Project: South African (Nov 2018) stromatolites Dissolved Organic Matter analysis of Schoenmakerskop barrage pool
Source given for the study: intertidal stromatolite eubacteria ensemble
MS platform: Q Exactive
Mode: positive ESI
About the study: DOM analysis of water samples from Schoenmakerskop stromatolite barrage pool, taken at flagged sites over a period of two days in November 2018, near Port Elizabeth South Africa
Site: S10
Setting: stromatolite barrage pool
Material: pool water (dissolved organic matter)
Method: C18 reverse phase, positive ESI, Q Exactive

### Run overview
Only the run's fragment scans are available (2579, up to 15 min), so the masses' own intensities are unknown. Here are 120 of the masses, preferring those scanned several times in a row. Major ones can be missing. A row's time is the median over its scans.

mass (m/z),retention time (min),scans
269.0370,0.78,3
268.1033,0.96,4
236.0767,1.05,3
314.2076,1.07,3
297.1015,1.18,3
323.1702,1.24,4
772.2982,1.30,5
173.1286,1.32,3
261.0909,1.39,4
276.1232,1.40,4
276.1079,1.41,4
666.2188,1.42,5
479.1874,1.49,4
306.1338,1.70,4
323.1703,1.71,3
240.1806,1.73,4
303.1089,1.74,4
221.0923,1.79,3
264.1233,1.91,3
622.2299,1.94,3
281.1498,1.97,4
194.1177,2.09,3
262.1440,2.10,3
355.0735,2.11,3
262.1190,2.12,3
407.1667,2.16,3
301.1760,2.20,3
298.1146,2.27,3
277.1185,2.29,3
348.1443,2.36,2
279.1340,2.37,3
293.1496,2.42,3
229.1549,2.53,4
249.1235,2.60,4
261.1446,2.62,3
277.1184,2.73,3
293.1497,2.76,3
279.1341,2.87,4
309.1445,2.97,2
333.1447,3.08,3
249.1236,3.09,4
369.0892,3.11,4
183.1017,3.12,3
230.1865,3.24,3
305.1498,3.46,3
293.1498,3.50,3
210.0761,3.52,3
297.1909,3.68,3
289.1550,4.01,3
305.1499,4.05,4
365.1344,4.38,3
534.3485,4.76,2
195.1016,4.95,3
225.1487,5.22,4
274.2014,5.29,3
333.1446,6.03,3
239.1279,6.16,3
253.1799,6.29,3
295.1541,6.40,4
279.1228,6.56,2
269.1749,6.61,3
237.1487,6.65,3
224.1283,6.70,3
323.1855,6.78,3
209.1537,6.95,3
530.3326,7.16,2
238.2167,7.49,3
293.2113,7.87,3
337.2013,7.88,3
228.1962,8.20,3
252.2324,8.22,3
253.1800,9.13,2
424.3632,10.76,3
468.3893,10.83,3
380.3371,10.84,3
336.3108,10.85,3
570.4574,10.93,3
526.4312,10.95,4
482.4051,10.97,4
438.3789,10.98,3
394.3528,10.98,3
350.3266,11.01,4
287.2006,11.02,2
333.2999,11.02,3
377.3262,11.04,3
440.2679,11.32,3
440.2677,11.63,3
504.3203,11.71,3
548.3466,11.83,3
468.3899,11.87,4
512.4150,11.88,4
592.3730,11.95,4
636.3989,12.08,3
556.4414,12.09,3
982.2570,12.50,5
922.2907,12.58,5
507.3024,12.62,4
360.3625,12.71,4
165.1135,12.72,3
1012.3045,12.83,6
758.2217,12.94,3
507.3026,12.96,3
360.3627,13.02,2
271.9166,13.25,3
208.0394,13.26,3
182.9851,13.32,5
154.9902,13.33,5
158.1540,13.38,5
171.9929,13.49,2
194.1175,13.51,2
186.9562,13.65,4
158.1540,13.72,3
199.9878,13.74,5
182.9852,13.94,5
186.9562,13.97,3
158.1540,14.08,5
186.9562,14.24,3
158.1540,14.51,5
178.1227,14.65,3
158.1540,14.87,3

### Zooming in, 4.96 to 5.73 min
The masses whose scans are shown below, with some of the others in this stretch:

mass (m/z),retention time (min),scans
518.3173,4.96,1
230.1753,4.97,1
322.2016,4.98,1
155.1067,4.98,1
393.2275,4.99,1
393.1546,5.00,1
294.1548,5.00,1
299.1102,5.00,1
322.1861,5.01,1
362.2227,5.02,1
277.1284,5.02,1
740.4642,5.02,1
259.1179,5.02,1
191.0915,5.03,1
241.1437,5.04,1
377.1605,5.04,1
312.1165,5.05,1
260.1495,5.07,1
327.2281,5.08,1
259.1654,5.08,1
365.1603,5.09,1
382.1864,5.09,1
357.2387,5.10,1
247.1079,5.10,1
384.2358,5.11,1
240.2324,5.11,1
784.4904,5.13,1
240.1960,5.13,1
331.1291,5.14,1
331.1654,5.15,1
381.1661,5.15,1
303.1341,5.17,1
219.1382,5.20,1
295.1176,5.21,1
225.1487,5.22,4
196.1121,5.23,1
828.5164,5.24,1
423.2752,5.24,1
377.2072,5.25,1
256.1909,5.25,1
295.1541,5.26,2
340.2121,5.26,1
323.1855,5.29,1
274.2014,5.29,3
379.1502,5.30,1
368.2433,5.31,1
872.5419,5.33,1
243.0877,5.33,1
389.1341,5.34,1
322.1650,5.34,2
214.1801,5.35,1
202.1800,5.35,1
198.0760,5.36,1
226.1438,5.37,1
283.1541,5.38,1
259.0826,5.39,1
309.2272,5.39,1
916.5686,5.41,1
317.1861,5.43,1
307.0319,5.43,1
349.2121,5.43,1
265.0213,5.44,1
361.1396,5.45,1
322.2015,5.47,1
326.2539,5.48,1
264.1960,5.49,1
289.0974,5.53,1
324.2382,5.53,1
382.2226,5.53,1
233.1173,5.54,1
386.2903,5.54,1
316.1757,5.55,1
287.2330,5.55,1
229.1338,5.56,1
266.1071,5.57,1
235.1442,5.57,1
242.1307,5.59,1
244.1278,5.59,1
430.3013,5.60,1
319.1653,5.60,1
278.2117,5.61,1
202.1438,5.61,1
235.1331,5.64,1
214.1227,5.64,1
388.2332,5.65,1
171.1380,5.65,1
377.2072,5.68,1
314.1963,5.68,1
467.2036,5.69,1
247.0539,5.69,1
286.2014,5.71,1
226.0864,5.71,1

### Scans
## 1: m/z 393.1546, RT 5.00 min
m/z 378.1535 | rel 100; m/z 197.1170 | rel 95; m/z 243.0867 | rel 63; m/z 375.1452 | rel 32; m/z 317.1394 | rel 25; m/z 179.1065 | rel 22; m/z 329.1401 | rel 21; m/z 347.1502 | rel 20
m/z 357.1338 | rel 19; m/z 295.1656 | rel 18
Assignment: C20H25O8+; most likely C20H24O8 as [M+H]+. No structure assigned.

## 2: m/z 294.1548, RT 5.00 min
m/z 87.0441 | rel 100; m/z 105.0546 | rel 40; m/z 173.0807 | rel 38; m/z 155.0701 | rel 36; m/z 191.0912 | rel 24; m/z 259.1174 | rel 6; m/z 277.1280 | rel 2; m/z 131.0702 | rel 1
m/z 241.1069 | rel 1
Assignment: [M+NH4]+ of C12H20O7; best candidate, uncertain: 3R-[3R-(3R-Hydroxybutyryloxy)-butyryloxy)buteric acid, CC(O)CC(=O)OC(C)CC(=O)OC(C)CC(=O)O. Class: Carboxylic acids and derivatives.
Candidates for C12H20O7 [M+NH4]+, with the chance of each:
- 3R-[3R-(3R-Hydroxybutyryloxy)-butyryloxy)buteric acid, CC(O)CC(=O)OC(C)CC(=O)OC(C)CC(=O)O (0.70)
- something else (0.30)

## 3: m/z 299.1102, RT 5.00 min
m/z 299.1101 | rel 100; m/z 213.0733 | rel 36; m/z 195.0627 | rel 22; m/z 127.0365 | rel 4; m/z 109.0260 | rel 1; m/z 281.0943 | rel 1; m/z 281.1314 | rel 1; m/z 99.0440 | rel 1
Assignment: Appears at about the same time as scan 2, and the two masses fit one molecule, C12H20O7, as [M+NH4]+ there and [M+Na]+ here. [M+Na]+ of C12H20O7, probably 3R-[3R-(3R-Hydroxybutyryloxy)-butyryloxy)buteric acid, CC(O)CC(=O)OC(C)CC(=O)OC(C)CC(=O)O.
Candidates for C12H20O7 [M+Na]+, with the chance of each:
- 3R-[3R-(3R-Hydroxybutyryloxy)-butyryloxy)buteric acid, CC(O)CC(=O)OC(C)CC(=O)OC(C)CC(=O)O (0.71)
- something else (0.29)

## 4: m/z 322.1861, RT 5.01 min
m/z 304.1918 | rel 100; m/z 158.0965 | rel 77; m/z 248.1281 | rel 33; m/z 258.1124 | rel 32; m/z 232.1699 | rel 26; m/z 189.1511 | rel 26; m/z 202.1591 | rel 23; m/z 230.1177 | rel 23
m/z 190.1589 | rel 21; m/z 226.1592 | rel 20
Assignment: Unknown.

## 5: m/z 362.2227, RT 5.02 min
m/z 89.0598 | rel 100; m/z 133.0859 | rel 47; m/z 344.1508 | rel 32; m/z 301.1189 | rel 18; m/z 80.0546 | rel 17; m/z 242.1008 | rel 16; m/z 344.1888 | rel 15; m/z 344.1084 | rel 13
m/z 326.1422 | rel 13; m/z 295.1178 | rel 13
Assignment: Fragments with one fitting formula: 133.0859 C6H13O3+, 89.0598 C4H9O2+. Possible markers: 133.0859 (polyethylene glycol unit), 89.0598 (polyethylene glycol unit).

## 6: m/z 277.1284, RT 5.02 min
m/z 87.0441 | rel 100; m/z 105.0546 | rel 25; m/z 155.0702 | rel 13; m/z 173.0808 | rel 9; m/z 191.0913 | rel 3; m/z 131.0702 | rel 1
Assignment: Elutes with scan 3, and the two masses fit one molecule, C12H20O7, as [M+Na]+ there and [M+H]+ here. [M+H]+ of C12H20O7; best candidate, uncertain: 3R-[3R-(3R-Hydroxybutyryloxy)-butyryloxy)buteric acid, CC(O)CC(=O)OC(C)CC(=O)OC(C)CC(=O)O.
Candidates for C12H20O7 [M+H]+, with the chance of each:
- 3R-[3R-(3R-Hydroxybutyryloxy)-butyryloxy)buteric acid, CC(O)CC(=O)OC(C)CC(=O)OC(C)CC(=O)O (0.54)
- something else (0.46)

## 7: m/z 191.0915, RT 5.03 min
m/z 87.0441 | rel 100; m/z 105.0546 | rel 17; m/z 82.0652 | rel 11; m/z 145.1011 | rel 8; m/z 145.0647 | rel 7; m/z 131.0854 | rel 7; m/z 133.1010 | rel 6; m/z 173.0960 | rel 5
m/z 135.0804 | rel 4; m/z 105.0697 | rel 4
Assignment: C8H15O5+; most likely C8H14O5 as [M+H]+. No structure assigned.

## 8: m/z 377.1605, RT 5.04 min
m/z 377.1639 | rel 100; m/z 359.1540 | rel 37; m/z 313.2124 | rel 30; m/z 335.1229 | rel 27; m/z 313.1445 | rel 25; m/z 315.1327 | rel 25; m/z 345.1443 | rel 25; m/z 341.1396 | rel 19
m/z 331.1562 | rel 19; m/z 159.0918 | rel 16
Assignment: Neutral losses: 2 H2O to 341.1396, CH2O2 + H2O to 313.1445. Fragments with one fitting formula: 159.0918 C10H11N2+. Possible markers: 159.0918 (tryptophan immonium).

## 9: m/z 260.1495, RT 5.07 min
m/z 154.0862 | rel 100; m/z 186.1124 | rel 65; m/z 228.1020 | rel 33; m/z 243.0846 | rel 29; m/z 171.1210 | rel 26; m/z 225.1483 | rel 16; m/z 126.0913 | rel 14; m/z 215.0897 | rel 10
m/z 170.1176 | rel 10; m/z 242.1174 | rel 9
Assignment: C12H22NO5+; most likely C12H21NO5 as [M+H]+. No structure assigned.

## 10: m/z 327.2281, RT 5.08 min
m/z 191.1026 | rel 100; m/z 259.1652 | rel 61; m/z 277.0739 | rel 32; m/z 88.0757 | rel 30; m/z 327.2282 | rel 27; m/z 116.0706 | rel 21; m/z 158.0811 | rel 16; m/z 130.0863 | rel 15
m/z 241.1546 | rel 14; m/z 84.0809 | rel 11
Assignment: Neutral losses: C5H8 to 259.1652. Fragments with one fitting formula: 158.0811 C7H12NO3+, 130.0863 C6H12NO2+, 116.0706 C5H10NO2+, 88.0757 C4H10NO+, 84.0809 C5H10N+.

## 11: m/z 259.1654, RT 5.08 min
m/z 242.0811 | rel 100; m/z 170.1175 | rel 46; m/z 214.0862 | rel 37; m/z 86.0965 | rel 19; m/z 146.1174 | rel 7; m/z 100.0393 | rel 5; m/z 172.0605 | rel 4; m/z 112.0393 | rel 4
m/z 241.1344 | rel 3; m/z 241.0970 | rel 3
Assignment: C12H23N2O4+; most likely C12H22N2O4 as [M+H]+. No structure assigned. Some main peaks are unassigned, so the spectrum may be mixed.

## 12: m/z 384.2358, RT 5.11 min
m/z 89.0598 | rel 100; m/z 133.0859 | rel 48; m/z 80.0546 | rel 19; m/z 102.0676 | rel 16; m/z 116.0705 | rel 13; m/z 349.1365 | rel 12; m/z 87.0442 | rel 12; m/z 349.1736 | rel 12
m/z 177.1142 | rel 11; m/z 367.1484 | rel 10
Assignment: Best ion formula, uncertain: C18H35NNaO6+. Another ion of the same compound would help confirm this.

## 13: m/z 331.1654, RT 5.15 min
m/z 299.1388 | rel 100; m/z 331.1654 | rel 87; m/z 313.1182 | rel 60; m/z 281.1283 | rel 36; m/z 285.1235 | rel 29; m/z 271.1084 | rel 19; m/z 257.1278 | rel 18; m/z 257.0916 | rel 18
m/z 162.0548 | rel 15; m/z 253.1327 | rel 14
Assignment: C18H23N2O4+; most likely C18H22N2O4 as [M+H]+. No structure assigned.

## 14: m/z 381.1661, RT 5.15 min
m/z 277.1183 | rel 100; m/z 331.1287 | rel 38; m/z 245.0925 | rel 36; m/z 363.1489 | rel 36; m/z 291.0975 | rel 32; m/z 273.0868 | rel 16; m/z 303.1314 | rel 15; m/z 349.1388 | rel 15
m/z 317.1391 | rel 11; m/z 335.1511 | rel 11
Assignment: Best ion formula, uncertain: C18H25N2O7+.

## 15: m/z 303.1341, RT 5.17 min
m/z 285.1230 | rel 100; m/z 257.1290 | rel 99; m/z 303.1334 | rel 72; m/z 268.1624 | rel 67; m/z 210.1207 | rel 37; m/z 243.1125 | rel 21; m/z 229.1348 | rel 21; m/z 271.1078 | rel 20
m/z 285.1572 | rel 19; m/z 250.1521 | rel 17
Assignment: C16H19N2O4+; most likely C16H18N2O4 as [M+H]+. No structure assigned.

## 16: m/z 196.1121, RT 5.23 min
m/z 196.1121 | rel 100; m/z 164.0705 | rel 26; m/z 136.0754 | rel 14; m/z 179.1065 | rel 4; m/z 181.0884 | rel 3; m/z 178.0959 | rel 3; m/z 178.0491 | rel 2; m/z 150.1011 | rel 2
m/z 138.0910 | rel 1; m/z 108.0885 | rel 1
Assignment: Best ion formula, uncertain: C14H14N+. Another ion of the same compound would help confirm this.

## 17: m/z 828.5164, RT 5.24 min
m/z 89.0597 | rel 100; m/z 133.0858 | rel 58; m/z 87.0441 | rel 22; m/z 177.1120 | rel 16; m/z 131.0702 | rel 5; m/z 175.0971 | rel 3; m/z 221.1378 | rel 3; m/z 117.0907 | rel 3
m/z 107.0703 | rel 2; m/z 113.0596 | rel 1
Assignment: [M+NH4]+ of C36H74O19, probably OCCOCCOCCOCCOCCOCCOCCOCCOCCOCCOCCOCCOCCOCCOCCOCCOCCOCCO. Class: Organooxygen compounds.
Candidates for C36H74O19 [M+NH4]+, with the chance of each:
- OCCOCCOCCOCCOCCOCCOCCOCCOCCOCCOCCOCCOCCOCCOCCOCCOCCOCCO (0.70)
- something else (0.30)

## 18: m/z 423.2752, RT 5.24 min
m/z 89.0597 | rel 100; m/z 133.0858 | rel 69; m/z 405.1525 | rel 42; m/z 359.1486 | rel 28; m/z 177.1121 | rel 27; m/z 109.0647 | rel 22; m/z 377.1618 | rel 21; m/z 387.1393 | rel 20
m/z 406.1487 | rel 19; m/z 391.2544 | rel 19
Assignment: Fragments with one fitting formula: 133.0858 C6H13O3+, 109.0647 C7H9O+, 89.0597 C4H9O2+. Possible markers: 133.0858 (polyethylene glycol unit), 89.0597 (polyethylene glycol unit).

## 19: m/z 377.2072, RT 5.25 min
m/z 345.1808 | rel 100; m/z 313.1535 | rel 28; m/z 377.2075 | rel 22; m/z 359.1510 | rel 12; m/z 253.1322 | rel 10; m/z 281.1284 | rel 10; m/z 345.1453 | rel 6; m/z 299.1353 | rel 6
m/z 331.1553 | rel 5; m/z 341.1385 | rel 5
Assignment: C20H29N2O5+; most likely C20H28N2O5 as [M+H]+. No structure assigned.

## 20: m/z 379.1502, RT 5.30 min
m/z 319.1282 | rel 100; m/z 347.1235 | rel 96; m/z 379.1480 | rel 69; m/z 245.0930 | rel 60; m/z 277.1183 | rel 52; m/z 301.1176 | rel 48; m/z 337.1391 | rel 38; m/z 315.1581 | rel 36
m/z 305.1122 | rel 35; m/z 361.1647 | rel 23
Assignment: Best ion formula, uncertain: C18H23N2O7+.

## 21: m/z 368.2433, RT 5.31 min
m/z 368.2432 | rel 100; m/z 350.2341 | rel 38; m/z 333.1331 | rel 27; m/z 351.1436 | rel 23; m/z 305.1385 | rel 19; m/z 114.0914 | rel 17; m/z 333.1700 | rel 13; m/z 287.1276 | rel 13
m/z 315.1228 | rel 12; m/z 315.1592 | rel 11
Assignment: C20H34NO5+; most likely C20H33NO5 as [M+H]+. No structure assigned.

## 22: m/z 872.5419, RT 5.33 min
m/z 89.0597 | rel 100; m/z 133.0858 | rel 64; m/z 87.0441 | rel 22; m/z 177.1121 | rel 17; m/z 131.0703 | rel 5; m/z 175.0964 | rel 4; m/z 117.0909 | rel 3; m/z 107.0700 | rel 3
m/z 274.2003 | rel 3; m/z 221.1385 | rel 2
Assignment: [M+NH4]+ of C38H78O20, probably OCCOCCOCCOCCOCCOCCOCCOCCOCCOCCOCCOCCOCCOCCOCCOCCOCCOCCOCCO. Class: Organooxygen compounds.
Candidates for C38H78O20 [M+NH4]+, with the chance of each:
- OCCOCCOCCOCCOCCOCCOCCOCCOCCOCCOCCOCCOCCOCCOCCOCCOCCOCCOCCO (0.73)
- something else (0.27)

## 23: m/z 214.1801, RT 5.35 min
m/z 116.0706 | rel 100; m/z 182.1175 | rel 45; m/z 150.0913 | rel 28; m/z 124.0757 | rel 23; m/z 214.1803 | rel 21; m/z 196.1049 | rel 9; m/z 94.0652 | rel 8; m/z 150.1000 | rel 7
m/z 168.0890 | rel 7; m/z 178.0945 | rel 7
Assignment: [M+H]+ of C12H23NO2; best candidate, uncertain: 1-heptan-2-ylpyrrolidine-2-carboxylic acid, CCCCCC(C)N1CCCC1C(=O)O.
Candidates for C12H23NO2 [M+H]+, with the chance of each:
- 1-heptan-2-ylpyrrolidine-2-carboxylic acid, CCCCCC(C)N1CCCC1C(=O)O (0.54)
- something else (0.46)

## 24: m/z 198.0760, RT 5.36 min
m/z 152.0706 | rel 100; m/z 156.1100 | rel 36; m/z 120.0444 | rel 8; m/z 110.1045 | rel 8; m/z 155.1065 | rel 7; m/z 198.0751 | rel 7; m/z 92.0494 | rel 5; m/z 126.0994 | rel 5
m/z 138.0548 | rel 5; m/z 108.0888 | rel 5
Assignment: C9H12NO4+; most likely C9H11NO4 as [M+H]+. No structure assigned.

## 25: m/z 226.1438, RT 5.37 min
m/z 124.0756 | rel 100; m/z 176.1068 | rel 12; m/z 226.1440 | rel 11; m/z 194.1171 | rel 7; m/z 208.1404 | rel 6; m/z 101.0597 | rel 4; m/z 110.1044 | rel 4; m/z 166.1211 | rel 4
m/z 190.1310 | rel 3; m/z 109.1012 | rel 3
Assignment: C12H20NO3+; most likely C12H19NO3 as [M+H]+. No structure assigned.

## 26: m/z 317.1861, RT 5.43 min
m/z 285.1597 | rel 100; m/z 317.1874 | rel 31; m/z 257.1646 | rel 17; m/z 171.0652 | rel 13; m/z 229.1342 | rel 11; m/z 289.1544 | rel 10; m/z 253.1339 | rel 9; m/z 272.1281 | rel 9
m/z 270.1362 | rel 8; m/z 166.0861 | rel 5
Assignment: Tentatively Amquinate, CCCc1cc2c(O)c(C(=O)OC)cnc2cc1N(CC)CC or a related isomer (C18H24N2O3, [M+H]+).
Candidates for C18H24N2O3 [M+H]+, with the chance of each:
- Amquinate, CCCc1cc2c(O)c(C(=O)OC)cnc2cc1N(CC)CC (0.18)
- CCC1=C(C)C(=O)NC1=Cc1[nH]c(C)c(C)c1CCC(=O)OC (0.08)
- something else (0.74)

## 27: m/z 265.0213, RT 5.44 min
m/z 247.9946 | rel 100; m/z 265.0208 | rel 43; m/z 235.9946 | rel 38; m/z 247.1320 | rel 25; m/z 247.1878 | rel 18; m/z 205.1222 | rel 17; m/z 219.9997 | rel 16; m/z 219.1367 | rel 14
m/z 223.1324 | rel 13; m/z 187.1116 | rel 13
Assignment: Formula candidates: C12H6N2NaO4+ 0.72; C7H10N2O7P+ 0.27. Top candidate: [M+Na]+ of C12H6N2O4. Neutral losses: NH3 to 247.9946, CH3NO to 219.9997.

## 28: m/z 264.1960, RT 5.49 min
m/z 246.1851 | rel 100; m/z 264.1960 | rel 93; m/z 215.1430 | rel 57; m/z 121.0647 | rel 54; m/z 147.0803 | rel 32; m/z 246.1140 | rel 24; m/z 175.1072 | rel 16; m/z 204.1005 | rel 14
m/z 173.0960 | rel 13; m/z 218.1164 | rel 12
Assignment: Best ion formula, uncertain: C16H26NO2+. The call may need more than this one scan.

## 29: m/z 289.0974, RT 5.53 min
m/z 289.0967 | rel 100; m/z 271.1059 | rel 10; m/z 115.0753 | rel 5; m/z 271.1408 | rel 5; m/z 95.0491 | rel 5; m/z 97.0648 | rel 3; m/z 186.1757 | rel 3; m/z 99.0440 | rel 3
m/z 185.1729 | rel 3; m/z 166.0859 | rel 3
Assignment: Fragments with one fitting formula: 99.0440 C5H7O2+, 97.0648 C6H9O+, 95.0491 C6H7O+.

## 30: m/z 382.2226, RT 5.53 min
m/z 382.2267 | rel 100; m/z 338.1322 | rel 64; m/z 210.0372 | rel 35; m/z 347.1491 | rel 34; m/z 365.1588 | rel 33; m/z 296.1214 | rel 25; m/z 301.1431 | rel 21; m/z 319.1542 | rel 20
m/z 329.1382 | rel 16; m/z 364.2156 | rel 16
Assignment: No annotation.

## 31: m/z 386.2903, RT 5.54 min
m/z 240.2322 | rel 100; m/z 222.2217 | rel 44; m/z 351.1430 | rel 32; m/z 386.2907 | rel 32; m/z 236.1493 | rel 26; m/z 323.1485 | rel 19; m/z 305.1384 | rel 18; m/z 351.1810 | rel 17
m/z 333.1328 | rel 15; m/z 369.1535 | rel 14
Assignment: Neutral losses: C6H10O4 to 240.2322.

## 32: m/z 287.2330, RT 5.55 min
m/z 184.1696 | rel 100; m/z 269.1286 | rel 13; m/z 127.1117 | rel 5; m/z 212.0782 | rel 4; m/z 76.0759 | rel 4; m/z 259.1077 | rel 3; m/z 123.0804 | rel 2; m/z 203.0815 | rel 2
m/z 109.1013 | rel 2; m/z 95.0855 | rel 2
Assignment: C15H31N2O3+; most likely C15H30N2O3 as [M+H]+. No structure assigned. Class: Carboxylic acids and derivatives.
Candidates for C15H30N2O3 [M+H]+, with the chance of each:
- carboxymethyl-dimethyl-[3-(octanoylamino)propyl]azanium, CCCCCCCC(=O)NCCC[N+](C)(C)CC(=O)[O-] (0.50)
- something else (0.50)

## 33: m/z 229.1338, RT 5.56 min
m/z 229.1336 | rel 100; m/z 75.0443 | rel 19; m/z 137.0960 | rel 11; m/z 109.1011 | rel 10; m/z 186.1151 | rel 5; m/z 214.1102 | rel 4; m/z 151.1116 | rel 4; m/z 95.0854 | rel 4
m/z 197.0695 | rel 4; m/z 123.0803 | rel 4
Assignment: Best ion formula, uncertain: C14H17N2O+. The call may need more than this one scan.

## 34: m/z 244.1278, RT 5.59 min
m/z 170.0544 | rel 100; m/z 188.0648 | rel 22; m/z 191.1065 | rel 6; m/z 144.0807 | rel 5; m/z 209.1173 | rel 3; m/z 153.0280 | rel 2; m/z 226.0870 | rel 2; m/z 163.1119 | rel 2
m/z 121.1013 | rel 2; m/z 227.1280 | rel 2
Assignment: Composition C13H21ClNO+; not identified further. What was isolated is the M+2 isotope of that ion.

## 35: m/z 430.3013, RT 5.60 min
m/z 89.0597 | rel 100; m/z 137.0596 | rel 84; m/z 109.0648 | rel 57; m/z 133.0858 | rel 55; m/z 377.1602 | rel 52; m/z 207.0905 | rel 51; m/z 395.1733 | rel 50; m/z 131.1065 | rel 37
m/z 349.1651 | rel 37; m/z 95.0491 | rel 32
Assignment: C19H44NO9+; most likely C19H40O9 as [M+NH4]+. No structure assigned. Class: Organooxygen compounds. A better scan would help confirm this.
Candidates for C19H40O9 [M+NH4]+, with the chance of each:
- CCCOCCOCCOCCOCCOCCOCCOCCOCCO (0.49)
- CC(C)OCCOCCOCCOCCOCCOCCOCCOCCO (0.06)
- something else (0.45)

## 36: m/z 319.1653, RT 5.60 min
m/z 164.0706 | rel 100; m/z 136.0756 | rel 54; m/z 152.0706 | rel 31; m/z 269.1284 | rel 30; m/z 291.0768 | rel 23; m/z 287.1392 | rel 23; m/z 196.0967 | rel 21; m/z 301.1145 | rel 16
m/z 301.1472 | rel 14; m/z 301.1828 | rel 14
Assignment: Formula candidates: C17H23N2O4+ 0.29. Neutral losses: CH4O to 287.1392. Fragments with one fitting formula: 152.0706 C8H10NO2+, 136.0756 C8H10NO+. Possible markers: 136.0756 (tyrosine immonium).

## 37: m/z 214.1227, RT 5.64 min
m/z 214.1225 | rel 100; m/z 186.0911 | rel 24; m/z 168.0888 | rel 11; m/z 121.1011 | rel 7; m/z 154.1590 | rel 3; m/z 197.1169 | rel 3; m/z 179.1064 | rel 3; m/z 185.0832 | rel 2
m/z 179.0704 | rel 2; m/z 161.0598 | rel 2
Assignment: C14H16NO+; most likely C14H15NO as [M+H]+. No structure assigned.

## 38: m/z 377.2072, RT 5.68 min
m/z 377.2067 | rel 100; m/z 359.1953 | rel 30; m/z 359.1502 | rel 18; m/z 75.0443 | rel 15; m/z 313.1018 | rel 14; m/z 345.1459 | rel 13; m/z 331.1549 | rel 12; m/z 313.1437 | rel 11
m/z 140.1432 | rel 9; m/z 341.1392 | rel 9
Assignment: Best ion formula, uncertain: C20H29N2O5+. A better scan would help confirm this.

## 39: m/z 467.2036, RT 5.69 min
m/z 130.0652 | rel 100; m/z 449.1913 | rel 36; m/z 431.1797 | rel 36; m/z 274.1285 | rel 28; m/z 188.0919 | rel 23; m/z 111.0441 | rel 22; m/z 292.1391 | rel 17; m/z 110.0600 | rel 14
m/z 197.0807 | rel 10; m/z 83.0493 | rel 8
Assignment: Formula candidates: C22H31N2O9+ 0.33. Fragments with one fitting formula: 130.0652 C9H8N+, 111.0441 C6H7O2+, 110.0600 C6H8NO+, 83.0493 C5H7O+. Possible markers: 130.0652 (indole methylene).

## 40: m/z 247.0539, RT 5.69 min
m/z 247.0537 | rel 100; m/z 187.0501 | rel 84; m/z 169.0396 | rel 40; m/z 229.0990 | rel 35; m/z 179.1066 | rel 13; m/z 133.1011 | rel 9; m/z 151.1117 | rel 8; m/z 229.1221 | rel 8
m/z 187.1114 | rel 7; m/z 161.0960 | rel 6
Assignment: Not annotated.

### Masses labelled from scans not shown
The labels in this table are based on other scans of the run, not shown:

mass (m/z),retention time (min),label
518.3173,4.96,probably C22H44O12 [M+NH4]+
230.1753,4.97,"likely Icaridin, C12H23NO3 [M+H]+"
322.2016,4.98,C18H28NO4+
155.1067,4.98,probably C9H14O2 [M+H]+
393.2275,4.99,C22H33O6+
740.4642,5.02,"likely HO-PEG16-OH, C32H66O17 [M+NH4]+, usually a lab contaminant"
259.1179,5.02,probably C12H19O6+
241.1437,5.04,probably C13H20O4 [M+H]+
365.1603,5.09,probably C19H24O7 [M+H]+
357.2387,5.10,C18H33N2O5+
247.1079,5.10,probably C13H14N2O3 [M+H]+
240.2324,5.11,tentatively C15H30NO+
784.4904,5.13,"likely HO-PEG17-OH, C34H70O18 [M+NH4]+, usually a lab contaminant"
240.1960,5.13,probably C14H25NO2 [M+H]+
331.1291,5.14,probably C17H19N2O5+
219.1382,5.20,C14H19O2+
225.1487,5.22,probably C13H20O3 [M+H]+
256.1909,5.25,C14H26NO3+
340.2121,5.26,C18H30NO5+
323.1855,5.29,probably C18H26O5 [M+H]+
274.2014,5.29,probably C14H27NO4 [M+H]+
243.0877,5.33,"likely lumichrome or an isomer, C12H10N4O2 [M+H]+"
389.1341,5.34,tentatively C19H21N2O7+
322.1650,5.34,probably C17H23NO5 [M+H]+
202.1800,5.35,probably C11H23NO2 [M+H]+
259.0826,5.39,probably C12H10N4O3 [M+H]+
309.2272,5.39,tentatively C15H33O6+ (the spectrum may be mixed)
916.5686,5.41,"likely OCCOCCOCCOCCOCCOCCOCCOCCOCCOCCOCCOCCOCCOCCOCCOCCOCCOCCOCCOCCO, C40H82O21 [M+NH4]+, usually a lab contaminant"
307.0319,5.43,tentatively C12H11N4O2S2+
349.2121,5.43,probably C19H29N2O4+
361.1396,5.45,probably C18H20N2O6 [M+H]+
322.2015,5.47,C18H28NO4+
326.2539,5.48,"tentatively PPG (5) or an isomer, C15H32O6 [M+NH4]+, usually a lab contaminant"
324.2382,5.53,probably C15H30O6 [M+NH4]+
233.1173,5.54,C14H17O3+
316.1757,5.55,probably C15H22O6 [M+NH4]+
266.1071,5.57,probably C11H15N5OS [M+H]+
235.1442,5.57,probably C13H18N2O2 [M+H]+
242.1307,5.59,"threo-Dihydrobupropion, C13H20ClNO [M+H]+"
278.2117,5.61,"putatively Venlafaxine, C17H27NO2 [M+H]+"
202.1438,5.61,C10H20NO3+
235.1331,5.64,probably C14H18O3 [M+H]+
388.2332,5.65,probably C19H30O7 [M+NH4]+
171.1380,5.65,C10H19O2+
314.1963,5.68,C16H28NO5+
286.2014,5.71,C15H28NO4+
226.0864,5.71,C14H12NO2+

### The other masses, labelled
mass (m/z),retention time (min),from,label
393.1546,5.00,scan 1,probably C20H24O8 [M+H]+
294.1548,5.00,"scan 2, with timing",probably [M+NH4]+ of the molecule that gives 299.1102 (C12H20O7)
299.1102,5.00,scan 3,"likely 3R-[3R-(3R-Hydroxybutyryloxy)-butyryloxy)buteric acid, C12H20O7 [M+Na]+"
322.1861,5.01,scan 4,unlabelled
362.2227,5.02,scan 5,unlabelled
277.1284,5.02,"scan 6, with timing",probably [M+H]+ of the molecule that gives 299.1102 (C12H20O7)
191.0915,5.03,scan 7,probably C8H14O5 [M+H]+
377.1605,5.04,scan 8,unlabelled
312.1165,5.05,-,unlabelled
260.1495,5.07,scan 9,probably C12H21NO5 [M+H]+
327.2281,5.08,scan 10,unlabelled
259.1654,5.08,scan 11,probably C12H22N2O4 [M+H]+ (the spectrum may be mixed)
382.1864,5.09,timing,probably [M+NH4]+ of the molecule that gives 365.1603 (C19H24O7)
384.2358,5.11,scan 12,tentatively C18H35NNaO6+
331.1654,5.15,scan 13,probably C18H22N2O4 [M+H]+
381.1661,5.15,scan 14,tentatively C18H25N2O7+
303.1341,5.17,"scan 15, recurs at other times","probably C16H18N2O4 [M+H]+ (perhaps background, or a peak's tail)"
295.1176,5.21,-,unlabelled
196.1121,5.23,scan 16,tentatively C14H14N+
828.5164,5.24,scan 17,"likely OCCOCCOCCOCCOCCOCCOCCOCCOCCOCCOCCOCCOCCOCCOCCOCCOCCOCCO, C36H74O19 [M+NH4]+, usually a lab contaminant"
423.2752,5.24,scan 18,unlabelled
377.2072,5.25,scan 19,probably C20H28N2O5 [M+H]+
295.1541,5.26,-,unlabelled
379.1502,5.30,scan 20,tentatively C18H23N2O7+
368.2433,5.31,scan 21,probably C20H33NO5 [M+H]+
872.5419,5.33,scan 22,"likely OCCOCCOCCOCCOCCOCCOCCOCCOCCOCCOCCOCCOCCOCCOCCOCCOCCOCCOCCO, C38H78O20 [M+NH4]+, usually a lab contaminant"
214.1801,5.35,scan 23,"tentatively 1-heptan-2-ylpyrrolidine-2-carboxylic acid, C12H23NO2 [M+H]+"
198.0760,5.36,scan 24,probably C9H11NO4 [M+H]+
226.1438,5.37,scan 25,probably C12H19NO3 [M+H]+
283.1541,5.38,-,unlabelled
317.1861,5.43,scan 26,"tentatively Amquinate or an isomer, C18H24N2O3 [M+H]+"
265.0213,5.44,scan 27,unlabelled
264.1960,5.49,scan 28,tentatively C16H26NO2+
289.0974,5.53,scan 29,unlabelled
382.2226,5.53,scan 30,unlabelled
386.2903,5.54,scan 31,unlabelled
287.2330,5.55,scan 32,probably C15H30N2O3 [M+H]+
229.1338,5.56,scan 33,tentatively C14H17N2O+
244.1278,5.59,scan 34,perhaps an isotope peak of C13H21ClNO+
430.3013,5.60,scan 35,probably C19H40O9 [M+NH4]+
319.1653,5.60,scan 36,unlabelled
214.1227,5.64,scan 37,probably C14H15NO [M+H]+
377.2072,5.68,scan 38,tentatively C20H29N2O5+
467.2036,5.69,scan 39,unlabelled
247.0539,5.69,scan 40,unlabelled

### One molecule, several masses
- At 5.00 min, 3 masses probably come from one molecule, likely 3R-[3R-(3R-Hydroxybutyryloxy)-butyryloxy)buteric acid (C12H20O7): 299.1102 [M+Na]+, 277.1284 [M+H]+ and 294.1548 [M+NH4]+.
- At 5.09 min, 2 masses probably come from one molecule, C19H24O7: 365.1603 [M+H]+ and 382.1864 [M+NH4]+.